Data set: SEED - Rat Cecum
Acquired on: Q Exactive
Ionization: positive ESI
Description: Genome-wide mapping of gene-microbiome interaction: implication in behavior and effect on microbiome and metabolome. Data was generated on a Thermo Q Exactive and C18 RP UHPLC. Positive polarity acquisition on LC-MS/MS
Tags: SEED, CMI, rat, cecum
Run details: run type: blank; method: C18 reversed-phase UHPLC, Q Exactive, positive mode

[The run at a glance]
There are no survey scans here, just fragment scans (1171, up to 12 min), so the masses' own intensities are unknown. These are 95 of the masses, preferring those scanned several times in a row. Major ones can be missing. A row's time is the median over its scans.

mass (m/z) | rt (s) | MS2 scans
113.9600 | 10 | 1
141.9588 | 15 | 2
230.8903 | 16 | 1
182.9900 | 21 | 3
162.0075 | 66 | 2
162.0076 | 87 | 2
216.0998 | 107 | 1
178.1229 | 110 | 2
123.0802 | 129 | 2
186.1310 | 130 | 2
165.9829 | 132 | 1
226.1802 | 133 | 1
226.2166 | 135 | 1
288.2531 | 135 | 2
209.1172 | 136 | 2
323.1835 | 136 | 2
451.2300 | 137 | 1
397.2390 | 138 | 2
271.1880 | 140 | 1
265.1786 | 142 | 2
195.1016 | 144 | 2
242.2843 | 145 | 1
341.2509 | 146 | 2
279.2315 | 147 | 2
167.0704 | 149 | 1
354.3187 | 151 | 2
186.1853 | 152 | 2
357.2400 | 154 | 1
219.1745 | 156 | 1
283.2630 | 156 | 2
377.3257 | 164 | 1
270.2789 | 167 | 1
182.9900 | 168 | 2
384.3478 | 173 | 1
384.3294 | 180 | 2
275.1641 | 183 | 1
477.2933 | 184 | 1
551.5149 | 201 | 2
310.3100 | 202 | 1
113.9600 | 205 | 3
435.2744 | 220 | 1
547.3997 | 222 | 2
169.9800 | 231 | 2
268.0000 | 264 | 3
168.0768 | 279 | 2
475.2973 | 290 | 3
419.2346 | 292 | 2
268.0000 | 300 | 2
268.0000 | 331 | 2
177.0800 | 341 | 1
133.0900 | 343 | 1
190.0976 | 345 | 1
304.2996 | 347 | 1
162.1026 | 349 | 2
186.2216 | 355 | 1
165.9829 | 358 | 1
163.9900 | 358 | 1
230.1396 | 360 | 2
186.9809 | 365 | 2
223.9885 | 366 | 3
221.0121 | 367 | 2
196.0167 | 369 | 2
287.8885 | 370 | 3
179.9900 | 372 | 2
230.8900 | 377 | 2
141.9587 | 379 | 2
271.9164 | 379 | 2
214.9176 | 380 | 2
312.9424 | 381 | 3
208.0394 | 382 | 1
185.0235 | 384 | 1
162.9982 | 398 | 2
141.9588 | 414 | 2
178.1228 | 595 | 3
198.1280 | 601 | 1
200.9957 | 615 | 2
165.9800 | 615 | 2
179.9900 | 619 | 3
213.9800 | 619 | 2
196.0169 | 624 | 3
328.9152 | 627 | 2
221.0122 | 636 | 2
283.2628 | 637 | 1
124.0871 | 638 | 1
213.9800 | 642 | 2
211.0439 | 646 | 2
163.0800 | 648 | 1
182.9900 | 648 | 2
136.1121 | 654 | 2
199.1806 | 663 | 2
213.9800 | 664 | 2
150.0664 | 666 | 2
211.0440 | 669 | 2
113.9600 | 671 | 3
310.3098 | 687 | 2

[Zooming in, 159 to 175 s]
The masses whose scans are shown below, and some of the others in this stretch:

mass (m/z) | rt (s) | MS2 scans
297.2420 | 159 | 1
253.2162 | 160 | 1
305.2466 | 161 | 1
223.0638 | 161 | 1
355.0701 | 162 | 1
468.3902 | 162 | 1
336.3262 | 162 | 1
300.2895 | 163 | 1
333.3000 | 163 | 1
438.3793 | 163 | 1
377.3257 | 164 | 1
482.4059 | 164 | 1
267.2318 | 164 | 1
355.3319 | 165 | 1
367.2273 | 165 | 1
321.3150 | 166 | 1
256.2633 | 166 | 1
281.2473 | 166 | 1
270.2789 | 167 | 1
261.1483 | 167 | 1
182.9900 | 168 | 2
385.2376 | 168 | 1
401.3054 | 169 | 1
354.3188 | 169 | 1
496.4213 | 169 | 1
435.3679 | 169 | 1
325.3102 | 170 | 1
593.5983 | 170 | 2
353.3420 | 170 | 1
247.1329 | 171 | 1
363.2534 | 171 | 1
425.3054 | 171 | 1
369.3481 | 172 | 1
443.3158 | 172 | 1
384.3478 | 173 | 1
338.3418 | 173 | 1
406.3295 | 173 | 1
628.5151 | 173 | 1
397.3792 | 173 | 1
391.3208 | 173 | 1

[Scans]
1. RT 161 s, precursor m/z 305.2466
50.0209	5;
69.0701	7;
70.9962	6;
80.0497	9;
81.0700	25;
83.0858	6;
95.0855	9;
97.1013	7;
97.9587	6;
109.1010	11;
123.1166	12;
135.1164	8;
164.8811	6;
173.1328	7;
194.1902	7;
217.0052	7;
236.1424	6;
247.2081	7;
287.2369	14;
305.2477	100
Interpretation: Ranked ion formulas (unconfirmed): C20H33O2+, score 0.89. If C20H33O2+: fragment formulas: 287.2369 C20H31O+, 173.1328 C13H17+, 135.1164 C10H15+, 123.1166 C9H15+, 109.1010 C8H13+, 97.1013 C7H13+, 95.0855 C7H11+, 83.0858 C6H11+, 81.0700 C6H9+, 69.0701 C5H9+. Precursor loses H2O to 287.2369.

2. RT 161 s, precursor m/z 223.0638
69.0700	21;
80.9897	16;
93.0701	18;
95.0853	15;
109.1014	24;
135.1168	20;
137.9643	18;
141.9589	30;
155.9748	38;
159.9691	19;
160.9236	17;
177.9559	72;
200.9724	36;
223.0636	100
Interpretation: Likely inorganic or metal-containing ion. This scan alone may not settle the call. (p = 0.78)

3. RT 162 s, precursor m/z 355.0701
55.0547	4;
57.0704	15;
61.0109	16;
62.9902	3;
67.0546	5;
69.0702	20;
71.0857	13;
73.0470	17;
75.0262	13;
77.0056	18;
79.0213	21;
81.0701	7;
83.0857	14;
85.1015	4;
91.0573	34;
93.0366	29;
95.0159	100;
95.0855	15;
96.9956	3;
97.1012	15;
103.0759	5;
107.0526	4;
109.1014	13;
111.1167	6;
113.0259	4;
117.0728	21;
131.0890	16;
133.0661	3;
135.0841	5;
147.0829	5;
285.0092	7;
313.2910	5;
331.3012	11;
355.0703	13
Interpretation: Likely metal adduct ion. This scan alone may not settle the call. (p = 0.95)

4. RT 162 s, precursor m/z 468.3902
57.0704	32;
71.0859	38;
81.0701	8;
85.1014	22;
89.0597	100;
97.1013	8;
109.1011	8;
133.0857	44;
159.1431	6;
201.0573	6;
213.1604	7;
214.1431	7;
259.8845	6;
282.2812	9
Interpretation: Tentatively Hexaethylene glycol monododecyl ether, CCCCCCCCCCCCOCCOCCOCCOCCOCCOCCO or a related isomer (C24H50O7, [M+NH4]+). (p = 0.53). Class: Organooxygen compounds.
Assigned peaks:
m/z 57.0704 C4H9+
m/z 71.0859 C5H11+
m/z 81.0701 C6H9+
m/z 85.1014 C6H13+
m/z 97.1013 C7H13+
m/z 109.1011 C8H13+
m/z 214.1431 C11H20NO3+

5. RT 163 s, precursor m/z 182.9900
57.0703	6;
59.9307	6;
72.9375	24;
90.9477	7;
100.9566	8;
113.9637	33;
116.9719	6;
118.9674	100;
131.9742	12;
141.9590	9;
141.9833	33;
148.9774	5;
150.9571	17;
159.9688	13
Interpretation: Likely inorganic or metal-containing ion. (p = 0.80)

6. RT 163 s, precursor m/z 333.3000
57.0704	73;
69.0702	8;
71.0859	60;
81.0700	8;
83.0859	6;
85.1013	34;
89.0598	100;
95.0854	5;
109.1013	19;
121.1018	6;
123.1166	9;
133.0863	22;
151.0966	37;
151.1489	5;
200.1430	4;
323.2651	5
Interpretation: Tentatively 2-[2-(2-tridecoxyethoxy)ethoxy]ethanol, CCCCCCCCCCCCCOCCOCCOCCO or a related isomer (C19H40O4, [M+H]+). (p = 0.63). Class: Organooxygen compounds.
Assigned peaks:
m/z 57.0704 C4H9+
m/z 69.0702 C5H9+
m/z 71.0859 C5H11+
m/z 81.0700 C6H9+
m/z 83.0859 C6H11+
m/z 85.1013 C6H13+
m/z 95.0854 C7H11+
m/z 109.1013 C8H13+
m/z 121.1018 C9H13+
m/z 123.1166 C9H15+
m/z 151.0966 C6H15O4+
m/z 151.1489 C11H19+

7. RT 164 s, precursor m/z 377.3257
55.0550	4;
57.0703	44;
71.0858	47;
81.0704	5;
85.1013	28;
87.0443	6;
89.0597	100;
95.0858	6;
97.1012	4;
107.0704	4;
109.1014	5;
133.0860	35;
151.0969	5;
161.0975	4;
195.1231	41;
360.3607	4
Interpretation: Tentatively 2-[2-[2-(2-tridecoxyethoxy)ethoxy]ethoxy]ethanol, CCCCCCCCCCCCCOCCOCCOCCOCCO or a related isomer (C21H44O5, [M+H]+). (p = 0.58). Class: Organooxygen compounds.
Assigned peaks:
m/z 55.0550 C4H7+
m/z 57.0703 C4H9+
m/z 71.0858 C5H11+
m/z 81.0704 C6H9+
m/z 85.1013 C6H13+
m/z 87.0443 C4H7O2+
m/z 95.0858 C7H11+
m/z 109.1014 C8H13+
m/z 151.0969 C6H15O4+
m/z 195.1231 C8H19O5+

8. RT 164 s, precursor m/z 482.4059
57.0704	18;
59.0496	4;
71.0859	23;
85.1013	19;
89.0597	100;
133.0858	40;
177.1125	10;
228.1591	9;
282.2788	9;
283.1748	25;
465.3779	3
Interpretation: Likely formula C25H52O7 ([M+NH4]+, ion C25H56NO7+). (p = 0.88). Class: Organooxygen compounds.
Assigned peaks:
m/z 57.0704 C4H9+
m/z 59.0496 C3H7O+
m/z 71.0859 C5H11+
m/z 85.1013 C6H13+
m/z 228.1591 C12H22NO3+
m/z 283.1748 C12H27O7+
Ranked candidates for C25H52O7 [M+NH4]+:
0.28 CCCCCCCCCCCCCOCCOCCOCCOCCOCCOCCO
0.06 CCCCCCCCCCCC(C)OCCOCCOCCOCCOCCOCCO (in silico)
0.66 not listed

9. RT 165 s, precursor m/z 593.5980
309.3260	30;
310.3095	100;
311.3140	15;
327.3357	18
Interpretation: Tentatively CCCCCCCCCCCCCCCCCC(=O)NCCNC(=O)CCCCCCCCCCCCCCCCC or a related isomer (C38H76N2O2, [M+H]+). (p = 0.52). Class: Fatty Acyls.
Assigned peaks:
m/z 309.3260 C20H41N2+
m/z 310.3095 C20H40NO+
m/z 327.3357 C20H43N2O+
Ranked candidates for C38H76N2O2 [M+H]+:
0.49 CCCCCCCCCCCCCCCCCC(=O)NCCNC(=O)CCCCCCCCCCCCCCCCC
0.51 not listed

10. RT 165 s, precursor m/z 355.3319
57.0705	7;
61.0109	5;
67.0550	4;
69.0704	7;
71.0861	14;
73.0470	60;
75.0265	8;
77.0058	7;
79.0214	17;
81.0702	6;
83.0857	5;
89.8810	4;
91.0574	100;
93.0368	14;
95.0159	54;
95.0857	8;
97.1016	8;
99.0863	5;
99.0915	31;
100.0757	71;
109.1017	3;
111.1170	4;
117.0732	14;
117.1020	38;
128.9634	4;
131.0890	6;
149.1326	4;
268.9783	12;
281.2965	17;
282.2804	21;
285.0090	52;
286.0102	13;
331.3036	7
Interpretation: Unassigned.

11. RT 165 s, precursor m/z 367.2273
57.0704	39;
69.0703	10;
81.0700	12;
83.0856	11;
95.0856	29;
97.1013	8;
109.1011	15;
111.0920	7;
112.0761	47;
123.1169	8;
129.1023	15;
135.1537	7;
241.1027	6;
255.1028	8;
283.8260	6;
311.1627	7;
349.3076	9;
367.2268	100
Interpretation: No annotation.

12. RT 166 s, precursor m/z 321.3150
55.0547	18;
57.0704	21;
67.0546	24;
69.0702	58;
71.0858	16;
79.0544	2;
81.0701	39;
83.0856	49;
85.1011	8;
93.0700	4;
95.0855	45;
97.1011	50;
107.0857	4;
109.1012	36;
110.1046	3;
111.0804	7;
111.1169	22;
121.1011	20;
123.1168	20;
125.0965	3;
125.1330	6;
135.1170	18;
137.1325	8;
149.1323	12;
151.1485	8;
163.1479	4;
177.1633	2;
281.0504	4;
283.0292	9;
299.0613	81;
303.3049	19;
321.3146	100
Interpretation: Likely siloxane background ion. (p = 0.95)

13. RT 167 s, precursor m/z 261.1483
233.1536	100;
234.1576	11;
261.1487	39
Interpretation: Best ion formula, uncertain: C16H21O3+. (p = 0.89).
Assigned peaks:
m/z 233.1536 C15H21O2+
m/z 261.1487 C16H21O3+ precursor

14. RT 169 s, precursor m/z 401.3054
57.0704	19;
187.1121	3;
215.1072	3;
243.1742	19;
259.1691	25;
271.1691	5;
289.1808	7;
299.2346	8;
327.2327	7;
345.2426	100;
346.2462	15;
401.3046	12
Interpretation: Likely formula C26H40O3 ([M+H]+, ion C26H41O3+). (p = 0.87).
Assigned peaks:
m/z 57.0704 C4H9+
m/z 243.1742 C17H23O+
m/z 259.1691 C17H23O2+
m/z 271.1691 C18H23O2+
m/z 289.1808 C18H25O3+
m/z 327.2327 C22H31O2+
m/z 345.2426 C22H33O3+
m/z 401.3046 C26H41O3+ precursor

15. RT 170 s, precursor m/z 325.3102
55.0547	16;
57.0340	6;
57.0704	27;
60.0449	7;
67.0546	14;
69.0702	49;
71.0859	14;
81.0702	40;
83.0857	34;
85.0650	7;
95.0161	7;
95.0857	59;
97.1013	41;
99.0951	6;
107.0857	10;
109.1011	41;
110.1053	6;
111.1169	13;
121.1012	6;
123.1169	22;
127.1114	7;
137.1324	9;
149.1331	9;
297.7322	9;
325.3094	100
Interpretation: Likely the lipid FA 21:1 (C21H40O2, [M+H]+). (p = 0.78).
Assigned peaks:
m/z 55.0547 C4H7+
m/z 57.0340 C3H5O+
m/z 57.0704 C4H9+
m/z 67.0546 C5H7+
m/z 69.0702 C5H9+
m/z 71.0859 C5H11+
m/z 81.0702 C6H9+
m/z 83.0857 C6H11+
m/z 85.0650 C5H9O+
m/z 95.0857 C7H11+
m/z 97.1013 C7H13+
m/z 107.0857 C8H11+
m/z 109.1011 C8H13+
m/z 111.1169 C8H15+
m/z 121.1012 C9H13+
m/z 123.1169 C9H15+
m/z 127.1114 C8H15O+
m/z 137.1324 C10H17+
m/z 149.1331 C11H17+
m/z 325.3094 C21H41O2+ precursor

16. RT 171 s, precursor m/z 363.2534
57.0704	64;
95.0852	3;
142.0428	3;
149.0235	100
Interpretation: Tentatively Diheptyl phthalate, CCCCCCCOC(=O)c1ccccc1C(=O)OCCCCCCC or a related isomer (C22H34O4, [M+H]+). (p = 0.65). Class: Benzene and substituted derivatives.
Assigned peaks:
m/z 57.0704 C4H9+
m/z 149.0235 C8H5O3+

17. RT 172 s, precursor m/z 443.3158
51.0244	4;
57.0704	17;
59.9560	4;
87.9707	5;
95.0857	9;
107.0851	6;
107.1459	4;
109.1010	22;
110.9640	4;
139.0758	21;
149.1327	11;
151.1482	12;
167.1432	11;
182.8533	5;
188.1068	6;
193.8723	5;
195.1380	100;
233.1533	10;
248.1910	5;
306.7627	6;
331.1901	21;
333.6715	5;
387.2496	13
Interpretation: Ranked ion formulas (unconfirmed): C28H43O4+, score 0.77. If C28H43O4+: assigned ions: 331.1901 C20H27O4+, 233.1533 C15H21O2+, 195.1380 C12H19O2+, 167.1432 C11H19O+, 151.1482 C11H19+, 149.1327 C11H17+, 139.0758 C8H11O2+, 109.1010 C8H13+, 107.0851 C8H11+, 95.0857 C7H11+, 57.0704 C4H9+.

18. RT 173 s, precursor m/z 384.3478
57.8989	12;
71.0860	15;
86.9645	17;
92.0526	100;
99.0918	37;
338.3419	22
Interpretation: Best ion formula, uncertain: C23H46NO3+.

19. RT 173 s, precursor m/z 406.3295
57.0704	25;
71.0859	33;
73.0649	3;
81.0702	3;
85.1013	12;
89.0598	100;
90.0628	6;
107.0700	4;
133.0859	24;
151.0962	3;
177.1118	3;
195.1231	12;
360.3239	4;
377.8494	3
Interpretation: Best ion formula, uncertain: C23H45NNaO3+. This scan alone may not settle the call. (p = 0.79).
Assigned peaks:
m/z 57.0704 C4H9+
m/z 71.0859 C5H11+
m/z 85.1013 C6H13+
m/z 107.0700 C4H11O3+

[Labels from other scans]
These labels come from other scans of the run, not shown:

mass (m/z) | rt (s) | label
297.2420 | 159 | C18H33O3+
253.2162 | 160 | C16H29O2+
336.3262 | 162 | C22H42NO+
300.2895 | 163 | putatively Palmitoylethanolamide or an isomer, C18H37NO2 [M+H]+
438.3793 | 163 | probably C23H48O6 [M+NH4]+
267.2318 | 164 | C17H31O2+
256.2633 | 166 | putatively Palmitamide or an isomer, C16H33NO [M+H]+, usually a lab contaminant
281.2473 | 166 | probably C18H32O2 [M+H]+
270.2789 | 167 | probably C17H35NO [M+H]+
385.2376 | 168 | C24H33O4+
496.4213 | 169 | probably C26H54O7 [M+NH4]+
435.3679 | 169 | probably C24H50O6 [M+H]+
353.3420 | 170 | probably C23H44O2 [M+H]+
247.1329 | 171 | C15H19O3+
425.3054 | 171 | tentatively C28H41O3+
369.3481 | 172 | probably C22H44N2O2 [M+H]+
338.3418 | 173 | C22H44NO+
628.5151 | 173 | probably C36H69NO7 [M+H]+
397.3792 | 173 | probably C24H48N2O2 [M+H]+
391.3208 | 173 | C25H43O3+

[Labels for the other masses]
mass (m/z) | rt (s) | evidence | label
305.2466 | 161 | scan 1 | unassigned
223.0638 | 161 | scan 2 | probably an inorganic or metal-containing ion
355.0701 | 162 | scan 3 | probably a metal adduct ion
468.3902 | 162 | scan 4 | tentatively Hexaethylene glycol monododecyl ether or an isomer, C24H50O7 [M+NH4]+, usually a lab contaminant
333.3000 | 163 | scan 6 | tentatively 2-[2-(2-tridecoxyethoxy)ethoxy]ethanol or an isomer, C19H40O4 [M+H]+, usually a lab contaminant
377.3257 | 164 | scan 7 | tentatively 2-[2-[2-(2-tridecoxyethoxy)ethoxy]ethoxy]ethanol or an isomer, C21H44O5 [M+H]+, usually a lab contaminant
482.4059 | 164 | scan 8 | probably C25H52O7 [M+NH4]+
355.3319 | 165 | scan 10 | unassigned
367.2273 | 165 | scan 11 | unassigned
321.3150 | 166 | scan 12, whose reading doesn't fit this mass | unassigned
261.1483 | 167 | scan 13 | tentatively C16H21O3+
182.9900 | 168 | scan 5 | probably an inorganic or metal-containing ion
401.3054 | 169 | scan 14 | probably C26H40O3 [M+H]+
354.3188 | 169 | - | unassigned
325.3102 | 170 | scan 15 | likely FA 21:1, C21H40O2 [M+H]+
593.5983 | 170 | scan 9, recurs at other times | tentatively CCCCCCCCCCCCCCCCCC(=O)NCCNC(=O)CCCCCCCCCCCCCCCCC or an isomer, C38H76N2O2 [M+H]+, usually a lab contaminant (perhaps background, or a peak's tail)
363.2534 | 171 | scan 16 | tentatively Diheptyl phthalate or an isomer, C22H34O4 [M+H]+, usually a lab contaminant
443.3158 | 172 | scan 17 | unassigned
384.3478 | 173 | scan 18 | tentatively C23H46NO3+
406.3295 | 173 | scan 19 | tentatively C23H45NNaO3+